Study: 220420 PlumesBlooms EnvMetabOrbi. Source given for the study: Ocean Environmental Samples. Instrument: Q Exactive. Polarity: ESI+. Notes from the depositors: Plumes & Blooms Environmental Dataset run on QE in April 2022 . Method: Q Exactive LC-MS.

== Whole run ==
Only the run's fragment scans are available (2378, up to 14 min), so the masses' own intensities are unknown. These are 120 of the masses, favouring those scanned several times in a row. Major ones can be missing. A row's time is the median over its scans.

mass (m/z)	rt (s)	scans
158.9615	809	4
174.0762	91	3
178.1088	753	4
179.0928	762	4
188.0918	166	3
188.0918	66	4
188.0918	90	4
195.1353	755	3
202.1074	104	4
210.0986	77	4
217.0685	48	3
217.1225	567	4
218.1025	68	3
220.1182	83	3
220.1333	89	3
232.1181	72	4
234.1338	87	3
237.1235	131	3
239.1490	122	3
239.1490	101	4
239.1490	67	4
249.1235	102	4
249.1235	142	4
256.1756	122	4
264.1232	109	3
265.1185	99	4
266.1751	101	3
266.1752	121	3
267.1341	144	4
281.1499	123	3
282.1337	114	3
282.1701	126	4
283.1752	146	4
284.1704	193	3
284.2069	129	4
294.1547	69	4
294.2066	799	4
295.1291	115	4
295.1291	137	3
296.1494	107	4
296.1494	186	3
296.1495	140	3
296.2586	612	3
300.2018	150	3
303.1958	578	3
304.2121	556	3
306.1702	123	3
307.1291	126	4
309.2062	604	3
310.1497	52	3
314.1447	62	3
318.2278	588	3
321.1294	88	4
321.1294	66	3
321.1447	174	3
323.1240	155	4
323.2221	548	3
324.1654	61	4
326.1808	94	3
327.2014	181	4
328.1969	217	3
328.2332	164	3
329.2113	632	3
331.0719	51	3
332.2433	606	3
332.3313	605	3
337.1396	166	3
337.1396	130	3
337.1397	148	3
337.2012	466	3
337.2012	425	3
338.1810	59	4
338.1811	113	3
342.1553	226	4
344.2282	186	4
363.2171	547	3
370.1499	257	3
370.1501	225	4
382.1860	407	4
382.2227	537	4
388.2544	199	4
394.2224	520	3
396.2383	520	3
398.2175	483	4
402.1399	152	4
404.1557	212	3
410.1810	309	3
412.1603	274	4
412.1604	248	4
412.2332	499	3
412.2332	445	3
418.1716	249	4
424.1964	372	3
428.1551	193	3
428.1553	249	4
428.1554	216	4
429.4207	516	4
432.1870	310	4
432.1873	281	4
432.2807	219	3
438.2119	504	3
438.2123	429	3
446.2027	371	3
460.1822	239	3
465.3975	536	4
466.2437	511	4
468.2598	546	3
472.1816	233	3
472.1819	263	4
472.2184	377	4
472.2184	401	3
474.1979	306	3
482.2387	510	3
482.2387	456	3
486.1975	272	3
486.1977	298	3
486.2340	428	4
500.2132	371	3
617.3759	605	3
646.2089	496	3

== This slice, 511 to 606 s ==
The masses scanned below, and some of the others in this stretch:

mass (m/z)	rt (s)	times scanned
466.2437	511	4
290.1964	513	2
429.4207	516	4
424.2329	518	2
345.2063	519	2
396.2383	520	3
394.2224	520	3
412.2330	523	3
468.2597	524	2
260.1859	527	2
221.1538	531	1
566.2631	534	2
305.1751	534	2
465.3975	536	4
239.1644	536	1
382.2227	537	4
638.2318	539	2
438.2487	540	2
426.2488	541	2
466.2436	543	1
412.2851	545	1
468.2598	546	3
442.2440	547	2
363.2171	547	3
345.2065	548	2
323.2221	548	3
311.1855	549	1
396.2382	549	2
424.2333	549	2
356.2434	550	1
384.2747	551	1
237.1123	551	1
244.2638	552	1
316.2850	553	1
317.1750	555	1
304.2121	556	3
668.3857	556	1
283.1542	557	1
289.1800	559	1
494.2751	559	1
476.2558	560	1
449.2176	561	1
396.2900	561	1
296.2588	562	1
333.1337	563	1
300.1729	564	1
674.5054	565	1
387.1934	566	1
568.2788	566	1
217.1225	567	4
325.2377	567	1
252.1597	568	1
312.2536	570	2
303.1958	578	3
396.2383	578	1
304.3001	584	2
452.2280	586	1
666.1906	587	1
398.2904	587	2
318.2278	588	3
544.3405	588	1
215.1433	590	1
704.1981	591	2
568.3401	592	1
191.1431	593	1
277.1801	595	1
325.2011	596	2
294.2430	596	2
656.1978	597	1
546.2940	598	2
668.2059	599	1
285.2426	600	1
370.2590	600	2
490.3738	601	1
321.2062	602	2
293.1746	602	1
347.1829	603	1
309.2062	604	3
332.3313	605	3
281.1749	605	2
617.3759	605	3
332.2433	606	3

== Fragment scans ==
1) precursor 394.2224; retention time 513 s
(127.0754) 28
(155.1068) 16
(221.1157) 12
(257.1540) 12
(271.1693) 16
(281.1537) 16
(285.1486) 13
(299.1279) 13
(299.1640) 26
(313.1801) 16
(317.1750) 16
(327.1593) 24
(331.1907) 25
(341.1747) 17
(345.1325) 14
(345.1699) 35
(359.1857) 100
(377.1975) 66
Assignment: Ion C21H32NO6+, likely [M+NH4]+ of C21H28O6; structure open. Confidence 0.96.
Assigned peaks:
  359.1857 C21H27O5+ (H2O + NH3 lost)
  345.1699 C20H25O5+
  341.1747 C21H25O4+ (2 H2O + NH3 lost)
  331.1907 C20H27O4+ (CH5NO2 lost)
  327.1593 C20H23O4+
  317.1750 C19H25O4+ (C2H7NO2 lost)
  313.1801 C20H25O3+
  299.1640 C19H23O3+
  299.1279 C18H19O4+
  285.1486 C18H21O3+
  281.1537 C19H21O2+
  271.1693 C18H23O2+
  257.1540 C17H21O2+
  155.1068 C9H15O2+
  127.0754 C7H11O2+

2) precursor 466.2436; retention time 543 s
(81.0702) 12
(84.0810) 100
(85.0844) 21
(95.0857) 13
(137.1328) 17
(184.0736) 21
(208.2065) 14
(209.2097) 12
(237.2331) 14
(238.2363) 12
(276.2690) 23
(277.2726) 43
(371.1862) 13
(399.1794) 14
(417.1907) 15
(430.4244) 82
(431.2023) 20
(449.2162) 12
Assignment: Best ion formula, uncertain: C24H36NO8+.

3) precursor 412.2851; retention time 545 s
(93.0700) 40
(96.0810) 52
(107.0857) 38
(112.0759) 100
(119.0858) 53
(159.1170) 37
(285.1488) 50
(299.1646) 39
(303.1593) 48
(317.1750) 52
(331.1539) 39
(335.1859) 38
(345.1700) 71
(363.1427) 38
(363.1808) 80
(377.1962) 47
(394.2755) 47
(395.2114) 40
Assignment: Best ion formula, uncertain: C26H38NO3+. Confidence 0.72.
Assigned peaks:
  394.2755 C26H36NO2+ (H2O lost)
  299.1646 C19H23O3+
  285.1488 C18H21O3+
  159.1170 C12H15+
  119.0858 C9H11+
  112.0759 C6H10NO+
  107.0857 C8H11+
  96.0810 C6H10N+
  93.0700 C7H9+

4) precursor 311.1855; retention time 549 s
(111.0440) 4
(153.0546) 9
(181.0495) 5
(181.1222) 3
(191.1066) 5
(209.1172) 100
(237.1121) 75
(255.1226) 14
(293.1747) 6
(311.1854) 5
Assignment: Best ion formula, uncertain: C17H27O5+. Confidence 0.83.
Assigned peaks:
  311.1854 C17H27O5+ precursor
  293.1747 C17H25O4+ (H2O lost)
  255.1226 C13H19O5+ (C4H8 lost)
  237.1121 C13H17O4+ (C4H10O lost)
  209.1172 C12H17O3+
  191.1066 C12H15O2+
  181.0495 C9H9O4+
  153.0546 C8H9O3+
  111.0440 C6H7O2+

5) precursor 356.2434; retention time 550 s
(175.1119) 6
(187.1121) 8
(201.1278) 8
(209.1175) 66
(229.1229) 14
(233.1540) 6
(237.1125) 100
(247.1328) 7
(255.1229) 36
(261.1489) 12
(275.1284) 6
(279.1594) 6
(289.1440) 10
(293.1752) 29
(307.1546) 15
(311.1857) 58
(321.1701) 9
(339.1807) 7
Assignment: Best ion formula, uncertain: C19H34NO5+. Confidence 0.76.
Assigned peaks:
  311.1857 C17H27O5+ (C2H7N lost)
  293.1752 C17H25O4+
  279.1594 C16H23O4+
  261.1489 C16H21O3+
  255.1229 C13H19O5+
  209.1175 C12H17O3+
  187.1121 C13H15O+
  175.1119 C12H15O+

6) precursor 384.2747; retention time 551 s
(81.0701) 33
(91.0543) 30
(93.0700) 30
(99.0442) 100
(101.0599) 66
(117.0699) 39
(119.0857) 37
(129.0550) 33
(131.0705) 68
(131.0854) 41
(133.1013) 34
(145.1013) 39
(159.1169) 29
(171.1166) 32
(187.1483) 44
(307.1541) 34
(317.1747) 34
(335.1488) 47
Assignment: A weak lead: FA 20:4;O3 methyl ester, C21H34O5, [M+NH4]+. Confidence 0.67.
Assigned peaks:
  187.1483 C14H19+
  171.1166 C13H15+
  159.1169 C12H15+
  145.1013 C11H13+
  133.1013 C10H13+
  131.0854 C10H11+
  131.0705 C6H11O3+
  129.0550 C6H9O3+
  119.0857 C9H11+
  117.0699 C9H9+
  101.0599 C5H9O2+
  99.0442 C5H7O2+
  93.0700 C7H9+
  91.0543 C7H7+
  81.0701 C6H9+

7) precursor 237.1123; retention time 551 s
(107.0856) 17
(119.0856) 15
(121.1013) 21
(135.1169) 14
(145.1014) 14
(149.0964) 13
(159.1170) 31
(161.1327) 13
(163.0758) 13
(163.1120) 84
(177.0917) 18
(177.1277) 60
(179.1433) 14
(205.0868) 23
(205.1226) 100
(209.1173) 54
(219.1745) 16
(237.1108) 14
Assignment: Composition C13H17O4+; not identified further. Confidence 0.99.
Assigned peaks:
  237.1108 C13H17O4+ precursor
  209.1173 C12H17O3+ (CO lost)
  205.0868 C12H13O3+ (CH4O lost)
  177.0917 C11H13O2+ (C2H4O2 lost)
  163.1120 C11H15O+ (C2H2O3 lost)
  163.0758 C10H11O2+ (C3H6O2 lost)
  159.1170 C12H15+ (CH2O4 lost)
  149.0964 C10H13O+ (C3H4O3 lost)
  145.1014 C11H13+ (C2H4O4 lost)
  135.1169 C10H15+
  121.1013 C9H13+
  119.0856 C9H11+
  107.0856 C8H11+

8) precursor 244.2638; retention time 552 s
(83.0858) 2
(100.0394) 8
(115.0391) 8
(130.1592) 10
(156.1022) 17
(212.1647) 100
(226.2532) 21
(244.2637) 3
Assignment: Composition C15H34NO+; not identified further. Much of the strong signal is not assigned to this ion.

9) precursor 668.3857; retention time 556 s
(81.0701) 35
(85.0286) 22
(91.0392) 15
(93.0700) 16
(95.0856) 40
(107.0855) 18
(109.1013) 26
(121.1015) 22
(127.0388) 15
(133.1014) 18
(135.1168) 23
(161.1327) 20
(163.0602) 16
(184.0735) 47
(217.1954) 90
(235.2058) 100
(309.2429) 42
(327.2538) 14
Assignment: Low-mass fragments fit 163.0602 C6H11O5+, 161.1327 C12H17+, 135.1168 C10H15+, 133.1014 C10H13+, 127.0388 C6H7O3+, 121.1015 C9H13+, 109.1013 C8H13+, 107.0855 C8H11+, 95.0856 C7H11+, 93.0700 C7H9+, 91.0392 C3H7O3+, 85.0286 C4H5O2+, 81.0701 C6H9+.

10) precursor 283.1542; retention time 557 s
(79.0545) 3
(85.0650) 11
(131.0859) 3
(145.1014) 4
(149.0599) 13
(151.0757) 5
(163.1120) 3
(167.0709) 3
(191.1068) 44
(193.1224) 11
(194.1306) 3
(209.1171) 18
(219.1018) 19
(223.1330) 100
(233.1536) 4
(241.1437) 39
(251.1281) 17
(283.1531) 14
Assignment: Ion C15H23O5+, likely [M+H]+ of C15H22O5; structure open. Confidence 0.87.
Assigned peaks:
  283.1531 C15H23O5+ precursor
  251.1281 C14H19O4+ (CH4O lost)
  241.1437 C13H21O4+ (C2H2O lost)
  223.1330 C13H19O3+ (C2H4O2 lost)
  219.1018 C13H15O3+
  209.1171 C12H17O3+ (C3H6O2 lost)
  193.1224 C12H17O2+ (C3H6O3 lost)
  191.1068 C12H15O2+ (C3H8O3 lost)
  151.0757 C9H11O2+
  149.0599 C9H9O2+
  85.0650 C5H9O+

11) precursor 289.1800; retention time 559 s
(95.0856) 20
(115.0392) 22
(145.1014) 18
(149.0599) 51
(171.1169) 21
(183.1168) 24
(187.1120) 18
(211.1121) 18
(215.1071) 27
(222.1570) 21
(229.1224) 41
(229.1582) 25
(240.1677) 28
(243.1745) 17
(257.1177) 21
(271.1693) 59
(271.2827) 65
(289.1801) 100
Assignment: Composition C18H25O3+; not identified further. Confidence 0.98.
Assigned peaks:
  289.1801 C18H25O3+ precursor
  271.1693 C18H23O2+ (H2O lost)
  243.1745 C17H23O+ (CH2O2 lost)
  229.1582 C16H21O+ (C2H4O2 lost)
  229.1224 C15H17O2+ (C3H8O lost)
  215.1071 C14H15O2+ (C4H10O lost)
  211.1121 C15H15O+
  187.1120 C13H15O+
  183.1168 C14H15+
  171.1169 C13H15+
  149.0599 C9H9O2+
  145.1014 C11H13+
  115.0392 C5H7O3+
  95.0856 C7H11+

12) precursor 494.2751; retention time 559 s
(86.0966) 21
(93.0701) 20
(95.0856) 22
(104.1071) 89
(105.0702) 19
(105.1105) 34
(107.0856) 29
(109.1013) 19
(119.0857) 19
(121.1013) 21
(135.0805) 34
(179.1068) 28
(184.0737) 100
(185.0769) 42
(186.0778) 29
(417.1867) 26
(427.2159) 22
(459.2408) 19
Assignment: Low-mass fragments fit 135.0805 C9H11O+, 121.1013 C9H13+, 119.0857 C9H11+, 109.1013 C8H13+, 107.0856 C8H11+, 105.0702 C8H9+, 104.1071 C5H14NO+, 95.0856 C7H11+, 93.0701 C7H9+, 86.0966 C5H12N+.

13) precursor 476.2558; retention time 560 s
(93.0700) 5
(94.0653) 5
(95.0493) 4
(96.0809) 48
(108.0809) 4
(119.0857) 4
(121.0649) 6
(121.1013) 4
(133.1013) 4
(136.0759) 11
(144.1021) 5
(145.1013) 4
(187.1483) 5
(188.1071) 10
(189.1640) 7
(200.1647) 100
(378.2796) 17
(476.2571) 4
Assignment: Precursor loses H3PO4 to 378.2796. Low-mass fragments fit 136.0759 C8H10NO+, 121.0649 C8H9O+, 96.0809 C6H10N+, 94.0653 C6H8N+, 93.0700 C7H9+. Candidate ion formulas, none certain: C26H39NO5P+, score 0.13.

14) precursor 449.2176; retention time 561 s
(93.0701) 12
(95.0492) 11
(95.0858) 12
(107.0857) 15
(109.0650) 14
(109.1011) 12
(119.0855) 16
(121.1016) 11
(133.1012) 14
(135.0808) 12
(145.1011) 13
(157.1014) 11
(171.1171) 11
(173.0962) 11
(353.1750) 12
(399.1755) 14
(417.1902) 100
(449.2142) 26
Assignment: Ion C24H33O8+, likely [M+H]+ of C24H32O8; structure open. Confidence 0.85.
Assigned peaks:
  449.2142 C24H33O8+ precursor
  417.1902 C23H29O7+ (CH4O lost)
  353.1750 C22H25O4+
  173.0962 C12H13O+
  171.1171 C13H15+
  157.1014 C12H13+
  145.1011 C11H13+
  135.0808 C9H11O+
  133.1012 C10H13+
  121.1016 C9H13+
  119.0855 C9H11+
  109.1011 C8H13+
  109.0650 C7H9O+
  107.0857 C8H11+
  95.0858 C7H11+
  95.0492 C6H7O+
  93.0701 C7H9+

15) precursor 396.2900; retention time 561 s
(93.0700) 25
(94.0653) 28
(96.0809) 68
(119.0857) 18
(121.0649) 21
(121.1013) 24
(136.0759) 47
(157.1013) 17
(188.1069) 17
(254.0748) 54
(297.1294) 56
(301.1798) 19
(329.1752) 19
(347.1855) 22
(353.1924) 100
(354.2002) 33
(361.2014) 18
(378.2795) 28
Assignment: Composition C26H38NO2+; not identified further. This scan alone may not settle the call. Confidence 0.97.
Assigned peaks:
  378.2795 C26H36NO+ (H2O lost)
  188.1069 C12H14NO+
  157.1013 C12H13+
  136.0759 C8H10NO+
  121.1013 C9H13+
  121.0649 C8H9O+
  119.0857 C9H11+
  96.0809 C6H10N+
  94.0653 C6H8N+
  93.0700 C7H9+

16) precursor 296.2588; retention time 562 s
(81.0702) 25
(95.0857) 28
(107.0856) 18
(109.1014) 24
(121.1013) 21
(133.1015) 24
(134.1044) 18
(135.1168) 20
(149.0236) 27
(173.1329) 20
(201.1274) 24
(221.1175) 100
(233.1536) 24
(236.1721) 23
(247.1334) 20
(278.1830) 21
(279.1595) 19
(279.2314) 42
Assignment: Best ion formula, uncertain: C18H34NO2+. Much of the strong signal is not assigned to this ion.

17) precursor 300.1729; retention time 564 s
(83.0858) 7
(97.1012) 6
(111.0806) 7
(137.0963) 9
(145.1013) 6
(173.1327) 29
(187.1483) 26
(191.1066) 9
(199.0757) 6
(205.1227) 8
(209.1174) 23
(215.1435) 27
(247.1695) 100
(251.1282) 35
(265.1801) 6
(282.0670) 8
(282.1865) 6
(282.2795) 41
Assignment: Low-mass fragments fit 173.1327 C13H17+, 145.1013 C11H13+, 137.0963 C9H13O+, 111.0806 C7H11O+, 97.1012 C7H13+, 83.0858 C6H11+.

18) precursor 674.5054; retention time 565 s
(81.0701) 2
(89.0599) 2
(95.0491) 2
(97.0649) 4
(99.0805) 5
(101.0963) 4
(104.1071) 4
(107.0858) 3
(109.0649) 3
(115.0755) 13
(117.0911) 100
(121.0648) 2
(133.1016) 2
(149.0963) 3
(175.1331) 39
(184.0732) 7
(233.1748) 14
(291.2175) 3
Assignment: [M+NH4]+ of C33H68O12; probably PPG (11), CC(O)COC(C)COC(C)COC(C)COC(C)COC(C)COC(C)COC(C)COC(C)COC(C)COC(C)CO or a near isomer. Confidence 0.81.
Possible structures for C33H68O12 [M+NH4]+ (probability):
  42% PPG (11), CC(O)COC(C)COC(C)COC(C)COC(C)COC(C)COC(C)COC(C)COC(C)COC(C)COC(C)CO
  58% something else
Assigned peaks:
  233.1748 C12H25O4+
  175.1331 C9H19O3+
  117.0911 C6H13O2+
  115.0755 C6H11O2+
  101.0963 C6H13O+
  99.0805 C6H11O+
  97.0649 C6H9O+

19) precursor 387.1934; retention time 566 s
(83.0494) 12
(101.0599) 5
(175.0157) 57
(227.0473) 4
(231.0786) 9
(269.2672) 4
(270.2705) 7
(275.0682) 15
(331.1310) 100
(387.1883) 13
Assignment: Ion C21H27N2O5+, likely [M+H]+ of C21H26N2O5; structure open.

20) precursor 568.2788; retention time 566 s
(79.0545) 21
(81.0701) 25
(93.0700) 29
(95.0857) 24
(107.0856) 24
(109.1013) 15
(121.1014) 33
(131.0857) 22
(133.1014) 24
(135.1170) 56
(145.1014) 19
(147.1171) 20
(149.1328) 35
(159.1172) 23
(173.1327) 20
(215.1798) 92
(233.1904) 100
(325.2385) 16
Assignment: A weak lead: SQMG 16:3, C25H42O11S, [M+NH4]+. Confidence 0.73.
Assigned peaks:
  325.2385 C19H33O4+
  233.1904 C16H25O+
  215.1798 C16H23+
  173.1327 C13H17+
  159.1172 C12H15+
  149.1328 C11H17+
  147.1171 C11H15+
  145.1014 C11H13+
  135.1170 C10H15+
  133.1014 C10H13+
  131.0857 C10H11+
  121.1014 C9H13+
  109.1013 C8H13+
  107.0856 C8H11+
  95.0857 C7H11+
  93.0700 C7H9+
  81.0701 C6H9+
  79.0545 C6H7+

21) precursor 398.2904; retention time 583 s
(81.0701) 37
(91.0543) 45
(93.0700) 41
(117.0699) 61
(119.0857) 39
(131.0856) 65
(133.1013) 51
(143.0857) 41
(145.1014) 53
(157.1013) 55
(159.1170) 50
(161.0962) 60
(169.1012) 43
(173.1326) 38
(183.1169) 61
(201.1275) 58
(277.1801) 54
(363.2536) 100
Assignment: Ion C22H40NO5+, likely [M+NH4]+ of C22H36O5; structure open. Confidence 0.78.
Assigned peaks:
  363.2536 C22H35O4+ (H2O + NH3 lost)
  201.1275 C14H17O+
  183.1169 C14H15+
  173.1326 C13H17+
  169.1012 C13H13+
  161.0962 C11H13O+
  159.1170 C12H15+
  157.1013 C12H13+
  145.1014 C11H13+
  143.0857 C11H11+
  133.1013 C10H13+
  131.0856 C10H11+
  119.0857 C9H11+
  117.0699 C9H9+
  93.0700 C7H9+
  91.0543 C7H7+
  81.0701 C6H9+

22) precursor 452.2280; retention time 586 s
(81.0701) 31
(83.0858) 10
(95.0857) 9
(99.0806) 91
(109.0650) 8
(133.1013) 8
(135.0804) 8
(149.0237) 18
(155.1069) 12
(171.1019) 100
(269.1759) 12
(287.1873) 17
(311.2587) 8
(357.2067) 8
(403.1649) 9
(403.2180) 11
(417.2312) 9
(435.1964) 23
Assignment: Best ion formula, uncertain: C23H34NO8+. Confidence 0.51.
Assigned peaks:
  357.2067 C22H29O4+ (CH5NO4 lost)
  269.1759 C15H25O4+
  171.1019 C9H15O3+
  155.1069 C9H15O2+
  149.0237 C8H5O3+
  135.0804 C9H11O+
  133.1013 C10H13+
  109.0650 C7H9O+
  99.0806 C6H11O+
  95.0857 C7H11+
  83.0858 C6H11+
  81.0701 C6H9+

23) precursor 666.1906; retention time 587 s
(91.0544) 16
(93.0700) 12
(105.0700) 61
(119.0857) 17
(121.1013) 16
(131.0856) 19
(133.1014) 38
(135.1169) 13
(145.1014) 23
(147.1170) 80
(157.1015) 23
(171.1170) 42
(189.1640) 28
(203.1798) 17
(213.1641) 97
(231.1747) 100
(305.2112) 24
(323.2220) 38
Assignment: Candidate ion formulas, none certain: C23H40NO19S+, score 0.57. Top candidate: [M+H]+ of C23H39NO19S. Under C23H40NO19S+: assigned product ions: 323.2220 C19H31O4+, 305.2112 C19H29O3+, 231.1747 C16H23O+, 213.1641 C16H21+, 203.1798 C15H23+, 189.1640 C14H21+, 171.1170 C13H15+, 157.1015 C12H13+, 147.1170 C11H15+, 145.1014 C11H13+, 135.1169 C10H15+, 133.1014 C10H13+, 131.0856 C10H11+, 121.1013 C9H13+, 119.0857 C9H11+, 105.0700 C8H9+, 93.0700 C7H9+, 91.0544 C7H7+.

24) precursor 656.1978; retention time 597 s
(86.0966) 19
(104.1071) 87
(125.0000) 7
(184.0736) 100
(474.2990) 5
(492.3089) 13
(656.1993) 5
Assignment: Low-mass fragments fit 104.1071 C5H14NO+, 86.0966 C5H12N+.

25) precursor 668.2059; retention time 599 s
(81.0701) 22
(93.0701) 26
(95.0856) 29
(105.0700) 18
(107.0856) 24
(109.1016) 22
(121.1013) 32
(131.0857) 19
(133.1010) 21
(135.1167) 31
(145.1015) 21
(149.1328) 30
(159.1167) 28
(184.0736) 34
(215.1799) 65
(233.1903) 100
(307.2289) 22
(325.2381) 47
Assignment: Low-mass fragments fit 159.1167 C12H15+, 149.1328 C11H17+, 145.1015 C11H13+, 135.1167 C10H15+, 133.1010 C10H13+, 131.0857 C10H11+, 121.1013 C9H13+, 109.1016 C8H13+, 107.0856 C8H11+, 105.0700 C8H9+, 95.0856 C7H11+, 93.0701 C7H9+, 81.0701 C6H9+.

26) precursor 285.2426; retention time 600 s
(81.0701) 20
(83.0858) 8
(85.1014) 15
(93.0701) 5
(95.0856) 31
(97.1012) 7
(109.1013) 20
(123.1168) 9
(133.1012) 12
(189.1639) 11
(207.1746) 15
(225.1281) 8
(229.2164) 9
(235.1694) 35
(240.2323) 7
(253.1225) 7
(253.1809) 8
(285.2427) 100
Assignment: Best ion formula, uncertain: C17H33O3+. Confidence 0.88.
Assigned peaks:
  285.2427 C17H33O3+ precursor
  229.2164 C14H29O2+ (C3H4O lost)
  207.1746 C14H23O+
  189.1639 C14H21+
  133.1012 C10H13+
  123.1168 C9H15+
  109.1013 C8H13+
  97.1012 C7H13+
  95.0856 C7H11+
  93.0701 C7H9+
  85.1014 C6H13+
  83.0858 C6H11+
  81.0701 C6H9+

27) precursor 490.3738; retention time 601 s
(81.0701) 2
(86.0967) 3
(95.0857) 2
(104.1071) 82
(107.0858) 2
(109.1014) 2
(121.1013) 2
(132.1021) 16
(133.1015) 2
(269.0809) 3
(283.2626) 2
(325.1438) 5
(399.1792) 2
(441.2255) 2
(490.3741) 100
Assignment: [M+H]+ of C26H51NO7; a weak lead is LDGCC 16:0, CCCCCCCCCCCCCCCC(=O)OCC(O)COC(OCC[N+](C)(C)C)C(=O)[O-] or something close to it. Confidence 0.68.
Assigned peaks:
  490.3741 C26H52NO7+ precursor
  132.1021 C6H14NO2+
  104.1071 C5H14NO+

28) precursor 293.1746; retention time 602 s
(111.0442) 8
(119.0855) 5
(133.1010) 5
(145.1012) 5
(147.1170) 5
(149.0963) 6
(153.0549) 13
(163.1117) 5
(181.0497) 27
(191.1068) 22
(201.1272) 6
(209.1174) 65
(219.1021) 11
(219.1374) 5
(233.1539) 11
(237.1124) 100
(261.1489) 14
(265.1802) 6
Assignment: Ion C17H25O4+, likely [M+H]+ of C17H24O4; structure open. Confidence 0.80.
Assigned peaks:
  265.1802 C16H25O3+ (CO lost)
  261.1489 C16H21O3+ (CH4O lost)
  237.1124 C13H17O4+ (C4H8 lost)
  233.1539 C15H21O2+ (C2H4O2 lost)
  219.1374 C14H19O2+ (C3H6O2 lost)
  219.1021 C13H15O3+ (C4H10O lost)
  209.1174 C12H17O3+ (C5H8O lost)
  201.1272 C14H17O+ (C3H8O3 lost)
  191.1068 C12H15O2+
  181.0497 C9H9O4+
  163.1117 C11H15O+
  153.0549 C8H9O3+
  149.0963 C10H13O+
  147.1170 C11H15+
  145.1012 C11H13+
  133.1010 C10H13+
  119.0855 C9H11+
  111.0442 C6H7O2+

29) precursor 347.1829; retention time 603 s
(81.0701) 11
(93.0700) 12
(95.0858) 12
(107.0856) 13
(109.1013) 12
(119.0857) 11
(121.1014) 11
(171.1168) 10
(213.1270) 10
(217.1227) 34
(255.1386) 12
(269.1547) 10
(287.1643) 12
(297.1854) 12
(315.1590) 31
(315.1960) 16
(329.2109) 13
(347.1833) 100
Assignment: Best ion formula, uncertain: C18H28NaO5+. This scan alone may not settle the call. Confidence 0.73.
Assigned peaks:
  347.1833 C18H28NaO5+ precursor
  287.1643 C18H23O3+
  269.1547 C18H21O2+
  255.1386 C17H19O2+
  217.1227 C14H17O2+
  213.1270 C15H17O+
  171.1168 C13H15+
  121.1014 C9H13+
  119.0857 C9H11+
  109.1013 C8H13+
  107.0856 C8H11+
  95.0858 C7H11+
  93.0700 C7H9+
  81.0701 C6H9+

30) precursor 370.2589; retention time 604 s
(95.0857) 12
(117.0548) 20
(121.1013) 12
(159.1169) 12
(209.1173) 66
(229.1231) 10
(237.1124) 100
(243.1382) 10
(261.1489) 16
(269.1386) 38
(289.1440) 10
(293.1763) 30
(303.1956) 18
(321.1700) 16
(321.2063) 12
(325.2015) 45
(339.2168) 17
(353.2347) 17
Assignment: Ion C20H36NO5+, likely [M+NH4]+ of C20H32O5; structure open. This scan alone may not settle the call. Confidence 0.80.
Assigned peaks:
  339.2168 C19H31O5+ (CH5N lost)
  325.2015 C18H29O5+ (C2H7N lost)
  321.2063 C19H29O4+
  303.1956 C19H27O3+
  269.1386 C14H21O5+
  209.1173 C12H17O3+
  159.1169 C12H15+
  121.1013 C9H13+
  117.0548 C5H9O3+
  95.0857 C7H11+

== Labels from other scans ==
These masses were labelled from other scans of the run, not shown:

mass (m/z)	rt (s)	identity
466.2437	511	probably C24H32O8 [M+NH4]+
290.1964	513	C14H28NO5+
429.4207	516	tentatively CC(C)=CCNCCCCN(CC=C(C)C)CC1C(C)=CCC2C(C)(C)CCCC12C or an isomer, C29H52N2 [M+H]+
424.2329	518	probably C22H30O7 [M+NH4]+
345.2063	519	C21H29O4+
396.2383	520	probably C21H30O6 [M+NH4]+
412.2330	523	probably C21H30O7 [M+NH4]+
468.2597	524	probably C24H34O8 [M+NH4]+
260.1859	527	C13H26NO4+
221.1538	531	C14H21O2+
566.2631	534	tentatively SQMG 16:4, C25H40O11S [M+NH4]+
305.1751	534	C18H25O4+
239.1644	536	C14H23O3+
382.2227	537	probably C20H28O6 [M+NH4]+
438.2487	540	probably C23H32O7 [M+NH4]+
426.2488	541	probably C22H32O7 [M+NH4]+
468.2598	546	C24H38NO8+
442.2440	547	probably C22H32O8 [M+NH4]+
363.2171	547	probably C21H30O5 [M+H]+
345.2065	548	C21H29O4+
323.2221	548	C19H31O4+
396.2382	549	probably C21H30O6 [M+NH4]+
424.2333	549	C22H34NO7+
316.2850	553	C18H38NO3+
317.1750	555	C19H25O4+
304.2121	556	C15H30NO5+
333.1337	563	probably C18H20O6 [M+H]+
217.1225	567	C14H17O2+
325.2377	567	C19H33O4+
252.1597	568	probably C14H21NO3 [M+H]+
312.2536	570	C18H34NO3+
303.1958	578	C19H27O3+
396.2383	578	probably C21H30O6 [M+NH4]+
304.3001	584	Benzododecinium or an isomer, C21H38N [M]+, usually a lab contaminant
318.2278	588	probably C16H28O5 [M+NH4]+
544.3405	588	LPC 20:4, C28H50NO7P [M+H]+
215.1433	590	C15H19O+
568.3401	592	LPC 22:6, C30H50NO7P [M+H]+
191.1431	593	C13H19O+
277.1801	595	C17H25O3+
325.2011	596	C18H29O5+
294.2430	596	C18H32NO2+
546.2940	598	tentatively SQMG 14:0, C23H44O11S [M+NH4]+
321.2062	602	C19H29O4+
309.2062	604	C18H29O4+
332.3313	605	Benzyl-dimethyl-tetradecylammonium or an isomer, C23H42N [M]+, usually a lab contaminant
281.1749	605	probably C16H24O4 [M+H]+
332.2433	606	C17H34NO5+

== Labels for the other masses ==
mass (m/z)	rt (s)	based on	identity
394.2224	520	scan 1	probably C21H28O6 [M+NH4]+
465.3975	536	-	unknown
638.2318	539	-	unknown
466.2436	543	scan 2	tentatively C24H36NO8+
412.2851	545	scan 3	tentatively C26H38NO3+
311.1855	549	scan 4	tentatively C17H27O5+
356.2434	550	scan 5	tentatively C19H34NO5+
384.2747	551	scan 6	tentatively FA 20:4;O3 methyl ester, C21H34O5 [M+NH4]+
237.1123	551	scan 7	C13H17O4+
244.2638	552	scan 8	probably C15H34NO+ (the spectrum may be mixed)
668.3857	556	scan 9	unknown
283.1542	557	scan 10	probably C15H22O5 [M+H]+
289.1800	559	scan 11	C18H25O3+
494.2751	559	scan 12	unknown
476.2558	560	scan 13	unknown
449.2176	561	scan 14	probably C24H32O8 [M+H]+
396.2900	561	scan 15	probably C26H38NO2+
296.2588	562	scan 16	tentatively C18H34NO2+ (the spectrum may be mixed)
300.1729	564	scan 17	unknown
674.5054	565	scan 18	likely PPG (11) or an isomer, C33H68O12 [M+NH4]+, usually a lab contaminant
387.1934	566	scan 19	probably C21H26N2O5 [M+H]+
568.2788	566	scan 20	tentatively SQMG 16:3, C25H42O11S [M+NH4]+
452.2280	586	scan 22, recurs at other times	tentatively C23H34NO8+ (perhaps background, or a peak's tail)
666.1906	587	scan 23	unknown
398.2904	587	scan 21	probably C22H36O5 [M+NH4]+
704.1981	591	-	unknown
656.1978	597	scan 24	unknown
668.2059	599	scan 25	unknown
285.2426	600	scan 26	tentatively C17H33O3+
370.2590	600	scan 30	probably C20H32O5 [M+NH4]+
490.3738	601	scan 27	tentatively LDGCC 16:0 or an isomer, C26H51NO7 [M+H]+
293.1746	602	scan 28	probably C17H24O4 [M+H]+
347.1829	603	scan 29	tentatively C18H28NaO5+
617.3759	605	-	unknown